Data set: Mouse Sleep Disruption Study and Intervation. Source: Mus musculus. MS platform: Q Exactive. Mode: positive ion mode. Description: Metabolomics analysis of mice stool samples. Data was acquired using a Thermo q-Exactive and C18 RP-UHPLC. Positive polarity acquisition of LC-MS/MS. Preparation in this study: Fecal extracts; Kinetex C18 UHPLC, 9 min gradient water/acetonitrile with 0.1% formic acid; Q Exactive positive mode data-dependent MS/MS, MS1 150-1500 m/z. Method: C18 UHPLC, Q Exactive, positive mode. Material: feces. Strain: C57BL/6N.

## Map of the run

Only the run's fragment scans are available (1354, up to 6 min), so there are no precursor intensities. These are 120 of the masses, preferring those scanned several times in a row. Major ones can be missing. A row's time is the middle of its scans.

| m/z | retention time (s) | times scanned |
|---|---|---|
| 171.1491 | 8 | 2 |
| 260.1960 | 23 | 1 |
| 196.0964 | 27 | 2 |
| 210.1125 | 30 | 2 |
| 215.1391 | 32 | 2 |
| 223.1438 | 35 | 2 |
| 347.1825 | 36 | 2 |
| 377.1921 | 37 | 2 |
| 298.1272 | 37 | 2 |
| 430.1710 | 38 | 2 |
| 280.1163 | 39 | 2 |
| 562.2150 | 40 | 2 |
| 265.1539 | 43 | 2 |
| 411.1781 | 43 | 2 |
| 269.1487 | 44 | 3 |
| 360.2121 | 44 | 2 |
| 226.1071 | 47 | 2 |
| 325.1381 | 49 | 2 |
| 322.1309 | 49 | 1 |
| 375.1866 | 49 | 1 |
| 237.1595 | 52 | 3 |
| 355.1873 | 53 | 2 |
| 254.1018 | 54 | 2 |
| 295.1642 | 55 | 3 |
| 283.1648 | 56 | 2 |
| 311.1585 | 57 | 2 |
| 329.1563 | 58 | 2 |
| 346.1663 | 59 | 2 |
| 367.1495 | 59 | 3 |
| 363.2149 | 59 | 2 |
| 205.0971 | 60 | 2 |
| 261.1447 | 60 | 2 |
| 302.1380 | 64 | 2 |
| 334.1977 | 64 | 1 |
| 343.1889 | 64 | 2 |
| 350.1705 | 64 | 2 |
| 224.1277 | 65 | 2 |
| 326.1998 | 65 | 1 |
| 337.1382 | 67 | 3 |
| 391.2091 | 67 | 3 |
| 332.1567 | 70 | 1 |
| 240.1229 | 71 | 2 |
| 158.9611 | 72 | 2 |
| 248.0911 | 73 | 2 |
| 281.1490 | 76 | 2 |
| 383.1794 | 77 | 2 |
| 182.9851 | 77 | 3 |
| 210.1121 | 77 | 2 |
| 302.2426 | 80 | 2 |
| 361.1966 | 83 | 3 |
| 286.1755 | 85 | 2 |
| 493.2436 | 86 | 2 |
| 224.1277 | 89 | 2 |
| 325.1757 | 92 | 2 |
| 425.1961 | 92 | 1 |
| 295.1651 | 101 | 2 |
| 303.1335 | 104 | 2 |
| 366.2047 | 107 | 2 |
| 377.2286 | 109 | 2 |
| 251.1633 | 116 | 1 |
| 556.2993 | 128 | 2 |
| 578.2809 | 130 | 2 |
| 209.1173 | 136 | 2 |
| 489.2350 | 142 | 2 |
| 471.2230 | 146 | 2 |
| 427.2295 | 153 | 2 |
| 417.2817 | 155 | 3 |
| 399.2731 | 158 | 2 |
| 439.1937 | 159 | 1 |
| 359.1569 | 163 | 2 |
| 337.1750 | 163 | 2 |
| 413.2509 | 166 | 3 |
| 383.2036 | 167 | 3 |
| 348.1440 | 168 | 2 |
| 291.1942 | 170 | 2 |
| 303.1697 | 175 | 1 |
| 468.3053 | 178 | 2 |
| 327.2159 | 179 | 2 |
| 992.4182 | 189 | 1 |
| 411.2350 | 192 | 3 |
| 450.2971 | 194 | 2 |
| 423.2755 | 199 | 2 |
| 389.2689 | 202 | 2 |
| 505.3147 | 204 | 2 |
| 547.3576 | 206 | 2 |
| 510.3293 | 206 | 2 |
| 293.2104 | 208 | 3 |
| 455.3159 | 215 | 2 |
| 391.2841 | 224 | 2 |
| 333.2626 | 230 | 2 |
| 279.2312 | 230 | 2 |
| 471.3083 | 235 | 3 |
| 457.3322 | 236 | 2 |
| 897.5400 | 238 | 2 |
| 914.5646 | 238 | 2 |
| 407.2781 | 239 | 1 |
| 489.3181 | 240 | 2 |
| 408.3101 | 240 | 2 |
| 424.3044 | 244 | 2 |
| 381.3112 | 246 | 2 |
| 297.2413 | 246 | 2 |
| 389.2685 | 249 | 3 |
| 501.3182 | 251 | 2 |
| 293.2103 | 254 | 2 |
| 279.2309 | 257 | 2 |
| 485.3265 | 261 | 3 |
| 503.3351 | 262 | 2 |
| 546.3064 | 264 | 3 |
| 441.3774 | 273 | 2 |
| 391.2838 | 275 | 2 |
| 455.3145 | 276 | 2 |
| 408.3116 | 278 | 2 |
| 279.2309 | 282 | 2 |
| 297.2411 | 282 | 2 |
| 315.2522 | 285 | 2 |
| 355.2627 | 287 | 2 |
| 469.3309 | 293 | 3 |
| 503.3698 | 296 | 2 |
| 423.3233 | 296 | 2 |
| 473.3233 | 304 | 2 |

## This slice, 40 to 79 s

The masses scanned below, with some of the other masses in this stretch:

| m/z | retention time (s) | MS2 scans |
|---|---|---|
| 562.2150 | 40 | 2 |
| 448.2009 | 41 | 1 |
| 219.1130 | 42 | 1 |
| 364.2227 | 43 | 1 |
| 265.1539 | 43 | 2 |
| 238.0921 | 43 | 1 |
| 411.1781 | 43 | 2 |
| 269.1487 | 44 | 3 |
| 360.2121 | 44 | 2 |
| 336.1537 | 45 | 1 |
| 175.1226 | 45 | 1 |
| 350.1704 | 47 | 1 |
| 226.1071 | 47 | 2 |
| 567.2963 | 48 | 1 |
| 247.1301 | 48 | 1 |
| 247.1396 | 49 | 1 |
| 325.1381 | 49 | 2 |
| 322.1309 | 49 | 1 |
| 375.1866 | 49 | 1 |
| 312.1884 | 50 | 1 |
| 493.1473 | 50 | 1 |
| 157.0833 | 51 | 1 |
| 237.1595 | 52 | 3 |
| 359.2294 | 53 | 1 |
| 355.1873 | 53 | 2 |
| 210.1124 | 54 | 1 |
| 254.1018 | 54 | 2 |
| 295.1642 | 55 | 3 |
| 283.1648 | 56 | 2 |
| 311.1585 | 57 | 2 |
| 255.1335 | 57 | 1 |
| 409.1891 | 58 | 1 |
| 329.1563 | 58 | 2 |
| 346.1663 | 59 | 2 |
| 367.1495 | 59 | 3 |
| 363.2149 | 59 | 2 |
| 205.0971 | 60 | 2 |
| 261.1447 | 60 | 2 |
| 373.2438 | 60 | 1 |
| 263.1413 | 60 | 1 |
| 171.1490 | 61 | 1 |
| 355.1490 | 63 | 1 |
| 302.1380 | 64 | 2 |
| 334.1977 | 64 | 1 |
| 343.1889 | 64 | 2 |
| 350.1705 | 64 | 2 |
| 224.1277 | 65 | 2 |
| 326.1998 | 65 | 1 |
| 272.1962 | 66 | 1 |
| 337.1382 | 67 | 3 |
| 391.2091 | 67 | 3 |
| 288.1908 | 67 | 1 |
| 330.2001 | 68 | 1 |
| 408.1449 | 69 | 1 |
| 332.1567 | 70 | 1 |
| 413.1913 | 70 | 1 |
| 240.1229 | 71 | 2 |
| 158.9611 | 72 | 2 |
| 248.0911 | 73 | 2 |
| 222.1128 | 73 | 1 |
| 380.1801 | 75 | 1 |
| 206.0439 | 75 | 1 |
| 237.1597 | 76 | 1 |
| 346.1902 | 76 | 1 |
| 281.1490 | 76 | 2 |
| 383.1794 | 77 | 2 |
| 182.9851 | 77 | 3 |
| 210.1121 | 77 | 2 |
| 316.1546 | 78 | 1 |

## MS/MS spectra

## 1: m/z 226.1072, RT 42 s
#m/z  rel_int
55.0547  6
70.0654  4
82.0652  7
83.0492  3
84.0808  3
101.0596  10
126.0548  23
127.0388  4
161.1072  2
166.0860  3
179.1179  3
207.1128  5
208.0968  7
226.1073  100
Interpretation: Likely formula C11H15NO4 ([M+H]+, ion C11H16NO4+).
Assigned peaks: m/z 55.0547 C4H7+ (loss of C7H9NO4); m/z 70.0654 C4H8N+ (loss of C7H8O4); m/z 82.0652 C5H8N+ (loss of C6H8O4); m/z 83.0492 C5H7O+ (loss of C6H9NO3); m/z 84.0808 C5H10N+ (loss of C6H6O4); m/z 101.0596 C5H9O2+ (loss of C6H7NO2); m/z 126.0548 C6H8NO2+ (loss of C5H8O2); m/z 127.0388 C6H7O3+ (loss of C5H9NO); m/z 166.0860 C9H12NO2+ (loss of C2H4O2); m/z 208.0968 C11H14NO3+ (loss of H2O); m/z 226.1073 C11H16NO4+ (precursor)
Candidates for C11H15NO4 [M+H]+, with the chance of each: 17% 5-(3-hydroxy-2-methyl-4-oxo-1-pyridinyl)pentanoic acid, Cc1c(O)c(=O)ccn1CCCCC(=O)O; 6% Cc1cc(O)cc(=O)n1CCCCC(=O)O (in silico); 77% none of these

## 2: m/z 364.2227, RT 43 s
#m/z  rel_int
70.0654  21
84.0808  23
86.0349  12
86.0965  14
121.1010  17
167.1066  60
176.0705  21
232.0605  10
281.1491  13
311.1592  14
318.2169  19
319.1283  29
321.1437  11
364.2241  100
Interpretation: Losses from the precursor: CH2O2 to 318.2169. By mass alone: 121.1010 C9H13+, 86.0965 C5H12N+, 84.0808 C5H10N+, 70.0654 C4H8N+. No confident formula. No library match.

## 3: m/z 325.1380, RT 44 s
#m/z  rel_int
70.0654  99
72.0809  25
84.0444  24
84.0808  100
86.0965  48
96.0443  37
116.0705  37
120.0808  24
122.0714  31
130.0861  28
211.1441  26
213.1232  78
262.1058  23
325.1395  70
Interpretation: Formula candidates: C15H21N2O6+ 0.84. If right, neutral C15H20N2O6, [M+H]+. If C15H21N2O6+: assigned ions: 262.1058 C14H16NO4+, 213.1232 C10H17N2O3+, 211.1441 C11H19N2O2+, 120.0808 C8H10N+, 116.0705 C5H10NO2+, 96.0443 C5H6NO+, 86.0965 C5H12N+, 84.0808 C5H10N+, 84.0444 C4H6NO+, 72.0809 C4H10N+, 70.0654 C4H8N+. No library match.

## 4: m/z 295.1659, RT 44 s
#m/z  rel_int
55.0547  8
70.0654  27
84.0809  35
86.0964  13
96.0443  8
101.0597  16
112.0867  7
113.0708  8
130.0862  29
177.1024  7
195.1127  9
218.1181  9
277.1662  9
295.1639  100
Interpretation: Composition C15H23N2O4+; not identified further.
Assigned peaks: m/z 55.0547 C4H7+; m/z 70.0654 C4H8N+; m/z 84.0809 C5H10N+; m/z 86.0964 C5H12N+; m/z 96.0443 C5H6NO+ (loss of C10H17NO3); m/z 101.0597 C5H9O2+ (loss of C10H14N2O2); m/z 113.0708 C5H9N2O+ (loss of C10H14O3); m/z 177.1024 C10H13N2O+ (loss of C5H10O3); m/z 195.1127 C10H15N2O2+ (loss of C5H8O2); m/z 218.1181 C13H16NO2+ (loss of C2H7NO2); m/z 295.1639 C15H23N2O4+ (precursor)
Candidates for C15H22N2O4 [M+H]+, with the chance of each: 11% NCCCCC(NC(Cc1ccccc1)C(=O)O)C(=O)O; 89% none of these

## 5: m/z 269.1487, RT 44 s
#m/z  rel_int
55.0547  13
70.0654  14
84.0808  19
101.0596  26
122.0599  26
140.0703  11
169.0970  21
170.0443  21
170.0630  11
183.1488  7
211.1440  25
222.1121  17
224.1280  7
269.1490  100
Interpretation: Formula only (level 4): C13H20N2O4, [M+H]+.
Assigned peaks: m/z 55.0547 C4H7+; m/z 70.0654 C4H8N+ (loss of C9H13NO4); m/z 84.0808 C5H10N+ (loss of C8H11NO4); m/z 101.0596 C5H9O2+ (loss of C8H12N2O2); m/z 122.0599 C7H8NO+ (loss of C6H13NO3); m/z 140.0703 C7H10NO2+ (loss of C6H11NO2); m/z 169.0970 C8H13N2O2+ (loss of C5H8O2); m/z 170.0443 C7H8NO4+ (loss of C6H13N); m/z 183.1488 C10H19N2O+ (loss of C3H2O3); m/z 211.1440 C11H19N2O2+ (loss of C2H2O2); m/z 222.1121 C12H16NO3+ (loss of CH5NO); m/z 224.1280 C12H18NO3+ (loss of CH3NO); m/z 269.1490 C13H21N2O4+ (precursor)

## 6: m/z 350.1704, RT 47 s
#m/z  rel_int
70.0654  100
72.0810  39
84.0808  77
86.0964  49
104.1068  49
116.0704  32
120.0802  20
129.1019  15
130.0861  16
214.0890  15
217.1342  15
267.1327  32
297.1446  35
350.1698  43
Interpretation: Likely formula C17H23N3O5 ([M+H]+, ion C17H24N3O5+).
Assigned peaks: m/z 70.0654 C4H8N+; m/z 72.0810 C4H10N+; m/z 84.0808 C5H10N+; m/z 86.0964 C5H12N+; m/z 104.1068 C5H14NO+; m/z 116.0704 C5H10NO2+; m/z 120.0802 C8H10N+; m/z 129.1019 C6H13N2O+; m/z 217.1342 C13H17N2O+ (loss of C4H7NO4); m/z 267.1327 C13H19N2O4+ (loss of C4H5NO); m/z 297.1446 C14H21N2O5+ (loss of C3H3N); m/z 350.1698 C17H24N3O5+ (precursor)

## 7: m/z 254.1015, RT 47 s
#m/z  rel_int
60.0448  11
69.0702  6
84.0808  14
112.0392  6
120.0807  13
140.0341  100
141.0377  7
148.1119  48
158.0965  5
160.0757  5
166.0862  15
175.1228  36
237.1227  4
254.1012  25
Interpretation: Likely formula C12H15NO5 ([M+H]+, ion C12H16NO5+).
Assigned peaks: m/z 60.0448 C2H6NO+ (loss of C10H10O4); m/z 69.0702 C5H9+ (loss of C7H7NO5); m/z 84.0808 C5H10N+ (loss of C7H6O5); m/z 112.0392 C5H6NO2+ (loss of C7H10O3); m/z 120.0807 C8H10N+ (loss of C4H6O5); m/z 140.0341 C6H6NO3+ (loss of C6H10O2); m/z 148.1119 C10H14N+ (loss of C2H2O5); m/z 158.0965 C11H12N+ (loss of CH4O5); m/z 160.0757 C10H10NO+ (loss of C2H6O4); m/z 166.0862 C9H12NO2+ (loss of C3H4O3); m/z 254.1012 C12H16NO5+ (precursor)

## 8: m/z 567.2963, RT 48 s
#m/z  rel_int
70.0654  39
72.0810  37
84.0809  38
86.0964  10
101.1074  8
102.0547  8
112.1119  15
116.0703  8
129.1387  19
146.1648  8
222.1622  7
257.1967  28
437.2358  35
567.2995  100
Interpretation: By mass alone: 146.1648 C7H20N3+, 129.1387 C7H17N2+, 116.0703 C5H10NO2+, 112.1119 C7H14N+, 102.0547 C4H8NO2+, 101.1074 C5H13N2+, 86.0964 C5H12N+, 84.0809 C5H10N+, 72.0810 C4H10N+, 70.0654 C4H8N+. No confident formula. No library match.

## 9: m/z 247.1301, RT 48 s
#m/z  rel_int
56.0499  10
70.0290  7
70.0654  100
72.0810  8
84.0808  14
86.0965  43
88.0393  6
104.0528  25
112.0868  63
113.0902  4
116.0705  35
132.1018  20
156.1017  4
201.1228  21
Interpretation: Likely formula C10H18N2O5 ([M+H]+, ion C10H19N2O5+). Likely class: Carboxylic acids and derivatives.
Assigned peaks: m/z 56.0499 C3H6N+ (loss of C7H13NO5); m/z 70.0290 C3H4NO+ (loss of C7H15NO4); m/z 70.0654 C4H8N+ (loss of C6H11NO5); m/z 72.0810 C4H10N+ (loss of C6H9NO5); m/z 84.0808 C5H10N+ (loss of C5H9NO5); m/z 86.0965 C5H12N+ (loss of C5H7NO5); m/z 88.0393 C3H6NO2+ (loss of C7H13NO3); m/z 116.0705 C5H10NO2+ (loss of C5H9NO3); m/z 132.1018 C6H14NO2+ (loss of C4H5NO3); m/z 156.1017 C8H14NO2+ (loss of C2H5NO3); m/z 201.1228 C9H17N2O3+ (loss of CH2O2)

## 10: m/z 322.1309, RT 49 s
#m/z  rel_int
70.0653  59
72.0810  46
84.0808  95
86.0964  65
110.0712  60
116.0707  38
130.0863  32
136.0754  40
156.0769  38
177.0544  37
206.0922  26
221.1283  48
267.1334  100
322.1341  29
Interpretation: By mass alone: 116.0707 C5H10NO2+, 86.0964 C5H12N+, 84.0808 C5H10N+, 72.0810 C4H10N+, 70.0653 C4H8N+. No confident formula. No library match.

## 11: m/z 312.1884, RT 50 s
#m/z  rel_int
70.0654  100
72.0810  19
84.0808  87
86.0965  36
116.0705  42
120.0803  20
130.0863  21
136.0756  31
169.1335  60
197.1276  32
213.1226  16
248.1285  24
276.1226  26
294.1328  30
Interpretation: By mass alone: 116.0705 C5H10NO2+, 86.0965 C5H12N+, 84.0808 C5H10N+, 72.0810 C4H10N+, 70.0654 C4H8N+. No confident formula. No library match.

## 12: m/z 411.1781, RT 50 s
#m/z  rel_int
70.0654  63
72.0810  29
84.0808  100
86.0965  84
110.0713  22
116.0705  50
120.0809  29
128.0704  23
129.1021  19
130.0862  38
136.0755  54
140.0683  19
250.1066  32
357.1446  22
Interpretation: Ion formula probably C19H27N2O8+. This scan alone may not settle the call.
Assigned peaks: m/z 70.0654 C4H8N+; m/z 72.0810 C4H10N+; m/z 84.0808 C5H10N+; m/z 86.0965 C5H12N+; m/z 116.0705 C5H10NO2+; m/z 120.0809 C8H10N+; m/z 128.0704 C6H10NO2+; m/z 129.1021 C6H13N2O+; m/z 136.0755 C8H10NO+; m/z 250.1066 C13H16NO4+ (loss of C6H11NO4); m/z 357.1446 C19H21N2O5+ (loss of 3 H2O)

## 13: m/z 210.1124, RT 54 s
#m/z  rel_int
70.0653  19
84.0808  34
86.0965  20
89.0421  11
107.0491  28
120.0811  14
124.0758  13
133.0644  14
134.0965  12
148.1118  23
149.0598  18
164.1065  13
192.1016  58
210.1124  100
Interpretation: Composition C11H16NO3+; not identified further.
Assigned peaks: m/z 70.0653 C4H8N+ (loss of C7H8O3); m/z 84.0808 C5H10N+ (loss of C6H6O3); m/z 86.0965 C5H12N+ (loss of C6H4O3); m/z 107.0491 C7H7O+ (loss of C4H9NO2); m/z 120.0811 C8H10N+ (loss of C3H6O3); m/z 124.0758 C7H10NO+ (loss of C4H6O2); m/z 133.0644 C9H9O+ (loss of C2H7NO2); m/z 134.0965 C9H12N+ (loss of C2H4O3); m/z 148.1118 C10H14N+ (loss of CH2O3); m/z 149.0598 C9H9O2+ (loss of C2H7NO); m/z 164.1065 C10H14NO+ (loss of CH2O2); m/z 192.1016 C11H14NO2+ (loss of H2O); m/z 210.1124 C11H16NO3+ (precursor)

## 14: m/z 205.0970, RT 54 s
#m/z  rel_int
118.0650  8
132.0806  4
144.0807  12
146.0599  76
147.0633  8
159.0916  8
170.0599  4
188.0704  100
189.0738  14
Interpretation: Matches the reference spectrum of Tryptophan. Formula C11H12N2O2, ion [M+H]+, structure NC(Cc1c[nH]c2ccccc12)C(=O)O. Could also be O=C(O)CNCc1c[nH]c2ccccc12. Compound class: Organoheterocyclic compounds / Indoles and derivatives.
Assigned peaks: m/z 118.0650 C8H8N+ (loss of C3H5NO2); m/z 132.0806 C9H10N+ (loss of C2H3NO2); m/z 144.0807 C10H10N+ (loss of CH3NO2); m/z 146.0599 C9H8NO+ (loss of C2H5NO); m/z 159.0916 C10H11N2+ (loss of CH2O2); m/z 170.0599 C11H8NO+ (loss of H2O + NH3); m/z 188.0704 C11H10NO2+ (loss of NH3)

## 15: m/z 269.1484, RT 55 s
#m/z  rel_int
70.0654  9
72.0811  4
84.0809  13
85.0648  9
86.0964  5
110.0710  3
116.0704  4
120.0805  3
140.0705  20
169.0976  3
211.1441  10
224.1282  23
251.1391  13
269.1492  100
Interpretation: Formula only (level 4): C13H20N2O4, [M+H]+.
Assigned peaks: m/z 70.0654 C4H8N+ (loss of C9H13NO4); m/z 72.0811 C4H10N+ (loss of C9H11NO4); m/z 84.0809 C5H10N+ (loss of C8H11NO4); m/z 85.0648 C5H9O+ (loss of C8H12N2O3); m/z 86.0964 C5H12N+ (loss of C8H9NO4); m/z 116.0704 C5H10NO2+ (loss of C8H11NO2); m/z 120.0805 C8H10N+ (loss of C5H11NO4); m/z 140.0705 C7H10NO2+ (loss of C6H11NO2); m/z 169.0976 C8H13N2O2+ (loss of C5H8O2); m/z 211.1441 C11H19N2O2+ (loss of C2H2O2); m/z 224.1282 C12H18NO3+ (loss of CH3NO); m/z 251.1391 C13H19N2O3+ (loss of H2O); m/z 269.1492 C13H21N2O4+ (precursor)

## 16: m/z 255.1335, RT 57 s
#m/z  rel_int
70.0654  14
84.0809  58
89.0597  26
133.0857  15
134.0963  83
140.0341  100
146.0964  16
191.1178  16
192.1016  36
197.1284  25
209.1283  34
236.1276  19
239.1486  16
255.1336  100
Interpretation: Composition C12H19N2O4+; not identified further. Likely class: Carboxylic acids and derivatives.
Assigned peaks: m/z 70.0654 C4H8N+ (loss of C8H11NO4); m/z 84.0809 C5H10N+ (loss of C7H9NO4); m/z 89.0597 C4H9O2+ (loss of C8H10N2O2); m/z 133.0857 C6H13O3+ (loss of C6H6N2O); m/z 134.0963 C9H12N+ (loss of C3H7NO4); m/z 140.0341 C6H6NO3+ (loss of C6H13NO); m/z 146.0964 C10H12N+ (loss of C2H7NO4); m/z 191.1178 C11H15N2O+ (loss of CH2O2 + H2O); m/z 192.1016 C11H14NO2+ (loss of CH5NO2); m/z 197.1284 C10H17N2O2+ (loss of C2H2O2); m/z 209.1283 C11H17N2O2+ (loss of CH2O2); m/z 255.1336 C12H19N2O4+ (precursor)

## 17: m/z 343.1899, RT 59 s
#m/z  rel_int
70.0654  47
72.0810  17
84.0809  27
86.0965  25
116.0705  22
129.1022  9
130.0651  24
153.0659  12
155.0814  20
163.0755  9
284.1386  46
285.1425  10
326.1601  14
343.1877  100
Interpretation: Likely formula C17H22N6O2 ([M+H]+, ion C17H23N6O2+).
Assigned peaks: m/z 70.0654 C4H8N+; m/z 72.0810 C4H10N+; m/z 84.0809 C5H10N+; m/z 86.0965 C5H12N+; m/z 116.0705 C5H10NO2+; m/z 129.1022 C6H13N2O+; m/z 130.0651 C9H8N+; m/z 153.0659 C7H9N2O2+ (loss of C10H14N4); m/z 155.0814 C7H11N2O2+ (loss of C10H12N4); m/z 163.0755 C10H11O2+ (loss of C7H12N6); m/z 284.1386 C16H18N3O2+ (loss of CH5N3); m/z 326.1601 C17H20N5O2+ (loss of NH3); m/z 343.1877 C17H23N6O2+ (precursor)
Candidates for C17H22N6O2 [M+H]+, with the chance of each: 50% NC(N)=NCCCC1NC(=O)C(Cc2c[nH]c3ccccc23)NC1=O; 50% none of these

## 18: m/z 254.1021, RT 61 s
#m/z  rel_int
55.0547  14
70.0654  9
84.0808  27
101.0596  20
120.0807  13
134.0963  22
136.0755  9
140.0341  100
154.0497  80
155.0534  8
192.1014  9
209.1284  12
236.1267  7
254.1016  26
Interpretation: Composition C12H16NO5+; not identified further.
Assigned peaks: m/z 55.0547 C4H7+ (loss of C8H9NO5); m/z 70.0654 C4H8N+ (loss of C8H8O5); m/z 84.0808 C5H10N+ (loss of C7H6O5); m/z 101.0596 C5H9O2+ (loss of C7H7NO3); m/z 120.0807 C8H10N+ (loss of C4H6O5); m/z 134.0963 C9H12N+ (loss of C3H4O5); m/z 136.0755 C8H10NO+ (loss of C4H6O4); m/z 140.0341 C6H6NO3+ (loss of C6H10O2); m/z 154.0497 C7H8NO3+ (loss of C5H8O2); m/z 192.1014 C11H14NO2+ (loss of CH2O3); m/z 254.1016 C12H16NO5+ (precursor)

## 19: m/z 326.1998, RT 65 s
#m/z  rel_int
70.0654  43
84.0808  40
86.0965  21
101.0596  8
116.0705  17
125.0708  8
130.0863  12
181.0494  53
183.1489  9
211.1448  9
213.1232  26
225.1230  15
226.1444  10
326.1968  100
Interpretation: By mass alone: 116.0705 C5H10NO2+, 86.0965 C5H12N+, 84.0808 C5H10N+, 70.0654 C4H8N+. No confident formula. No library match.

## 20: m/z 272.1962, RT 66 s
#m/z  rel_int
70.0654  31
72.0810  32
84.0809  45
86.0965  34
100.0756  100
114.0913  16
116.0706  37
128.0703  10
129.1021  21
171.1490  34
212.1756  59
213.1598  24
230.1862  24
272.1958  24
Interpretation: Tentatively N-[4-[3-acetamidopropyl(acetyl)amino]butyl]acetamide, CC(=O)NCCCCN(CCCNC(C)=O)C(C)=O (C13H25N3O3, [M+H]+). Likely class: Carboxylic acids and derivatives.
Assigned peaks: m/z 70.0654 C4H8N+; m/z 72.0810 C4H10N+; m/z 84.0809 C5H10N+ (loss of C8H16N2O3); m/z 86.0965 C5H12N+ (loss of C8H14N2O3); m/z 100.0756 C5H10NO+ (loss of C8H16N2O2); m/z 114.0913 C6H12NO+ (loss of C7H14N2O2); m/z 116.0706 C5H10NO2+ (loss of C8H16N2O); m/z 128.0703 C6H10NO2+ (loss of C7H16N2O); m/z 129.1021 C6H13N2O+ (loss of C7H13NO2); m/z 171.1490 C9H19N2O+ (loss of C4H7NO2); m/z 212.1756 C11H22N3O+ (loss of C2H4O2); m/z 213.1598 C11H21N2O2+ (loss of C2H5NO); m/z 230.1862 C11H24N3O2+ (loss of C2H2O); m/z 272.1958 C13H26N3O3+ (precursor)
Candidates for C13H25N3O3 [M+H]+, with the chance of each: 54% N-[4-[3-acetamidopropyl(acetyl)amino]butyl]acetamide, CC(=O)NCCCCN(CCCNC(C)=O)C(C)=O; 46% none of these

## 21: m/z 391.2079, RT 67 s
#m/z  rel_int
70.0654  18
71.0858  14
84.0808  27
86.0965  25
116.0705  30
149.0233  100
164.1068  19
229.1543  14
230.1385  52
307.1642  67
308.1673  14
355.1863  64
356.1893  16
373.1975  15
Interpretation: Losses from the precursor: H2O to 373.1975, 2 H2O to 355.1863, C6H10O5 to 229.1543. By mass alone: 116.0705 C5H10NO2+, 86.0965 C5H12N+, 84.0808 C5H10N+, 71.0858 C5H11+, 70.0654 C4H8N+. No confident formula. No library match.

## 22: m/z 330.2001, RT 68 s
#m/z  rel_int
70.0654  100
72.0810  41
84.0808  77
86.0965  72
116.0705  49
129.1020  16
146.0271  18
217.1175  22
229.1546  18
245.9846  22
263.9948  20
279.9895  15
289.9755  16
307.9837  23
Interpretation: Likely formula C15H27N3O5 ([M+H]+, ion C15H28N3O5+). Likely class: Carboxylic acids and derivatives.
Assigned peaks: m/z 70.0654 C4H8N+; m/z 72.0810 C4H10N+; m/z 84.0808 C5H10N+; m/z 86.0965 C5H12N+; m/z 116.0705 C5H10NO2+; m/z 129.1020 C6H13N2O+; m/z 217.1175 C9H17N2O4+ (loss of C6H11NO); m/z 229.1546 C11H21N2O3+ (loss of C4H7NO2)
Candidates for C15H27N3O5 [M+H]+, with the chance of each: 18% Thr-Ile-Pro, CCC(C)C(NC(=O)C(N)C(C)O)C(=O)N1CCCC1C(=O)O; 4% Thr-Pro-Ile, CCC(C)C(NC(=O)C1CCCN1C(=O)C(N)C(C)O)C(=O)O; 78% none of these

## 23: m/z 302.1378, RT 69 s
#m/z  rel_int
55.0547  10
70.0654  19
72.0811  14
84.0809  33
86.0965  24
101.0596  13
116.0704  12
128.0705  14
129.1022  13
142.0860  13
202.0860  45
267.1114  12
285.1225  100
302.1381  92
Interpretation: By mass alone: 116.0704 C5H10NO2+, 86.0965 C5H12N+, 84.0809 C5H10N+, 72.0811 C4H10N+, 70.0654 C4H8N+, 55.0547 C4H7+. No confident formula. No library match.

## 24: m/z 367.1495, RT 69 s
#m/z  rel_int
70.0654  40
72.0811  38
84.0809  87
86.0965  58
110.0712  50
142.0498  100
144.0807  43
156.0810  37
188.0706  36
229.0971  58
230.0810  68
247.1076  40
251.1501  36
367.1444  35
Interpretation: Likely formula C17H22N2O7 ([M+H]+, ion C17H23N2O7+).
Assigned peaks: m/z 70.0654 C4H8N+; m/z 72.0811 C4H10N+; m/z 84.0809 C5H10N+; m/z 86.0965 C5H12N+; m/z 142.0498 C6H8NO3+; m/z 144.0807 C10H10N+; m/z 156.0810 C11H10N+; m/z 188.0706 C11H10NO2+ (loss of C6H13NO5); m/z 229.0971 C13H13N2O2+ (loss of C4H10O5); m/z 230.0810 C13H12NO3+ (loss of C4H11NO4); m/z 247.1076 C13H15N2O3+ (loss of C4H8O4)

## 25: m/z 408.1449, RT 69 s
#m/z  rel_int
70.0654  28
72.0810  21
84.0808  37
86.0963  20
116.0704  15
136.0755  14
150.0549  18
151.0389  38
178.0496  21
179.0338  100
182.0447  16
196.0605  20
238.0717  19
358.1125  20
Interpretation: By mass alone: 116.0704 C5H10NO2+, 86.0963 C5H12N+, 84.0808 C5H10N+, 72.0810 C4H10N+, 70.0654 C4H8N+. Formula candidates: C23H22NO6+ 0.26; C20H26NO6S+ 0.17. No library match.

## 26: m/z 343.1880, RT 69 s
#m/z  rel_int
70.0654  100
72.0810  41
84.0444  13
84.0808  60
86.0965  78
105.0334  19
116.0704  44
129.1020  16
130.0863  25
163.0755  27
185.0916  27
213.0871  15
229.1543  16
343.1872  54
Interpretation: By mass alone: 116.0704 C5H10NO2+, 86.0965 C5H12N+, 84.0808 C5H10N+, 84.0444 C4H6NO+, 72.0810 C4H10N+, 70.0654 C4H8N+. No confident formula. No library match.

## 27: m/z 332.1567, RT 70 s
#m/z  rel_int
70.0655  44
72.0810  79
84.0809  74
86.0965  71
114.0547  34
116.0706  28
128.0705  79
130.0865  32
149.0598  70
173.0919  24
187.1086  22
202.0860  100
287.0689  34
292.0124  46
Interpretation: By mass alone: 173.0919 C7H13N2O3+, 116.0706 C5H10NO2+, 114.0547 C5H8NO2+, 86.0965 C5H12N+, 84.0809 C5H10N+, 72.0810 C4H10N+, 70.0655 C4H8N+. No confident formula. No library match.

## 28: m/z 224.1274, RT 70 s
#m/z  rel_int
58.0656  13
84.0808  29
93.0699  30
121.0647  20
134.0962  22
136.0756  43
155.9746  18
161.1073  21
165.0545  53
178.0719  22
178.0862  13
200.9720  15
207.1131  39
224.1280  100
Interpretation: Composition C12H18NO3+; not identified further. This scan alone may not settle the call.
Assigned peaks: m/z 58.0656 C3H8N+ (loss of C9H10O3); m/z 84.0808 C5H10N+ (loss of C7H8O3); m/z 93.0699 C7H9+ (loss of C5H9NO3); m/z 121.0647 C8H9O+ (loss of C4H9NO2); m/z 134.0962 C9H12N+ (loss of C3H6O3); m/z 136.0756 C8H10NO+ (loss of C4H8O2); m/z 165.0545 C9H9O3+ (loss of C3H9N); m/z 178.0862 C10H12NO2+ (loss of C2H6O); m/z 224.1280 C12H18NO3+ (precursor)

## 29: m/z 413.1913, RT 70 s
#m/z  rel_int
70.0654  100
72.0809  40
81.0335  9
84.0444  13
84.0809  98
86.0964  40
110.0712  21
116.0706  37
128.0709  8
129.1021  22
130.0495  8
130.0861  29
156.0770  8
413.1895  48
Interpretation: By mass alone: 130.0495 C5H8NO3+, 128.0709 C6H10NO2+, 116.0706 C5H10NO2+, 86.0964 C5H12N+, 84.0809 C5H10N+, 84.0444 C4H6NO+, 72.0809 C4H10N+, 70.0654 C4H8N+. No confident formula. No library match.

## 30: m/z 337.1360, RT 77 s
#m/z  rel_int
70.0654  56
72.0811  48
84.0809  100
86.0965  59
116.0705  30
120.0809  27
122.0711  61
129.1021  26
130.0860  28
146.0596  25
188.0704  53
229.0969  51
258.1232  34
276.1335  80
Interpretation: Ion formula probably C16H21N2O6+.
Assigned peaks: m/z 70.0654 C4H8N+; m/z 72.0811 C4H10N+; m/z 84.0809 C5H10N+; m/z 86.0965 C5H12N+; m/z 116.0705 C5H10NO2+; m/z 120.0809 C8H10N+; m/z 129.1021 C6H13N2O+; m/z 146.0596 C9H8NO+ (loss of C7H13NO5); m/z 188.0704 C11H10NO2+ (loss of C5H11NO4); m/z 229.0969 C13H13N2O2+ (loss of C3H8O4)

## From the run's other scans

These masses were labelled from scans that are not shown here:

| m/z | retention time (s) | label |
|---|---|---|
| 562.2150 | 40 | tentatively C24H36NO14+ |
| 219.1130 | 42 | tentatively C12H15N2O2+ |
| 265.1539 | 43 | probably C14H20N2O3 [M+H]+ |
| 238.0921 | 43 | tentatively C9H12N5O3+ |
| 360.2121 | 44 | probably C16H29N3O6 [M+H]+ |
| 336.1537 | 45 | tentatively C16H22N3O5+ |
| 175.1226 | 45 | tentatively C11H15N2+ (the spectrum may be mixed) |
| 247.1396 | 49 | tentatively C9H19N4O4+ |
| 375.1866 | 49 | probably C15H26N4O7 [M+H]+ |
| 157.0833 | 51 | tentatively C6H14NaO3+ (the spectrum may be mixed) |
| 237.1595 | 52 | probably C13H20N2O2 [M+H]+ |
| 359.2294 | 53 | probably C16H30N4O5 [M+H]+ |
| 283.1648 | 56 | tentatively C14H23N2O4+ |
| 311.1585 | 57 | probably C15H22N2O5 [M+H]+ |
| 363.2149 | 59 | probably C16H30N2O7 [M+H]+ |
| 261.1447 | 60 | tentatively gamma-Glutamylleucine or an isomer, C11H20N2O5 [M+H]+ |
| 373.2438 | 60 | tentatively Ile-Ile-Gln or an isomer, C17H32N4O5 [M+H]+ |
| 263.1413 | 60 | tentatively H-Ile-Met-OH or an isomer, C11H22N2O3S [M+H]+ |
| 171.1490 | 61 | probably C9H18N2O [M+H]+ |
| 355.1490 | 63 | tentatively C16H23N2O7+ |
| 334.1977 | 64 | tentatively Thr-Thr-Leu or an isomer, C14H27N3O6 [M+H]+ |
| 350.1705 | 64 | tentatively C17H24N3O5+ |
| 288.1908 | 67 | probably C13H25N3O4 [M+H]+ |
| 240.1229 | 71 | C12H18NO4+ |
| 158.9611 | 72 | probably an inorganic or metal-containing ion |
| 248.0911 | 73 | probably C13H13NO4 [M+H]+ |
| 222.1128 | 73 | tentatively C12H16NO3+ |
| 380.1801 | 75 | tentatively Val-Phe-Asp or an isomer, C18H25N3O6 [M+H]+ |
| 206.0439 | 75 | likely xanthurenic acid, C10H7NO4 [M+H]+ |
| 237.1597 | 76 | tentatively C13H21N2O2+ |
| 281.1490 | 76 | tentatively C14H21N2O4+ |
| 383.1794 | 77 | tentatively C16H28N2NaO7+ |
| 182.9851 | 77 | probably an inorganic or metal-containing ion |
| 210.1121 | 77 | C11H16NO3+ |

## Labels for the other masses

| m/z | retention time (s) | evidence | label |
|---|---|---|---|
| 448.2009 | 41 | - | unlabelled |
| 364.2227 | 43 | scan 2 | unlabelled |
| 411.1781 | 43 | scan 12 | tentatively C19H27N2O8+ |
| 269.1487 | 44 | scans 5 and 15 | probably C13H20N2O4 [M+H]+ |
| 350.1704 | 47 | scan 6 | probably C17H23N3O5 [M+H]+ |
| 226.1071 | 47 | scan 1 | probably C11H15NO4 [M+H]+ |
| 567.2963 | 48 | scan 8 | unlabelled |
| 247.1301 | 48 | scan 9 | probably C10H18N2O5 [M+H]+ |
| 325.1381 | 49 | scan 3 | unlabelled |
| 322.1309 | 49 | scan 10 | unlabelled |
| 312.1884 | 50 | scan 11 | unlabelled |
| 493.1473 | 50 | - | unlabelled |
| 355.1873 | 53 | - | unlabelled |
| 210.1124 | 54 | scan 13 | C11H16NO3+ |
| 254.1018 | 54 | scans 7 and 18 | probably C12H15NO5 [M+H]+ |
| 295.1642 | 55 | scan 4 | C15H23N2O4+ |
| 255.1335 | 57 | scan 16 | C12H19N2O4+ |
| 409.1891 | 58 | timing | probably [2M+H]+ of the molecule that gives 205.0971 (putatively Tryptophan or an isomer) |
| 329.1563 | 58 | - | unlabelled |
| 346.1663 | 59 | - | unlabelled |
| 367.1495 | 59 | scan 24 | probably C17H22N2O7 [M+H]+ |
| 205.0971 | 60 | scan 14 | putatively Tryptophan or an isomer, C11H12N2O2 [M+H]+ |
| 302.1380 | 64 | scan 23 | unlabelled |
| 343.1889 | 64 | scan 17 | probably C17H22N6O2 [M+H]+ |
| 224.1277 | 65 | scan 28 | probably C12H18NO3+ |
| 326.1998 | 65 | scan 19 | unlabelled |
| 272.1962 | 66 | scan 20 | tentatively N-[4-[3-acetamidopropyl(acetyl)amino]butyl]acetamide, C13H25N3O3 [M+H]+ |
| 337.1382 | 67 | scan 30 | tentatively C16H21N2O6+ |
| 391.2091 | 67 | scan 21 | unlabelled |
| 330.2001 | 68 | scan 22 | probably C15H27N3O5 [M+H]+ |
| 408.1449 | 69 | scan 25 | unlabelled |
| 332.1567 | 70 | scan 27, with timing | probably [M+2Na-H]+ of the molecule that gives 288.1908 (C13H25N3O4) |
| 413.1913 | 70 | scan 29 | unlabelled |
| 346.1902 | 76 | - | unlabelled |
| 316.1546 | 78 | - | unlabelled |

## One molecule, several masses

- At 60 s, 2 masses probably come from one molecule, putatively Tryptophan or an isomer (C11H12N2O2): 205.0971 [M+H]+ and 409.1891 [2M+H]+.
- At 67 s, 2 masses probably come from one molecule, C13H25N3O4: 288.1908 [M+H]+ and 332.1567 [M+2Na-H]+.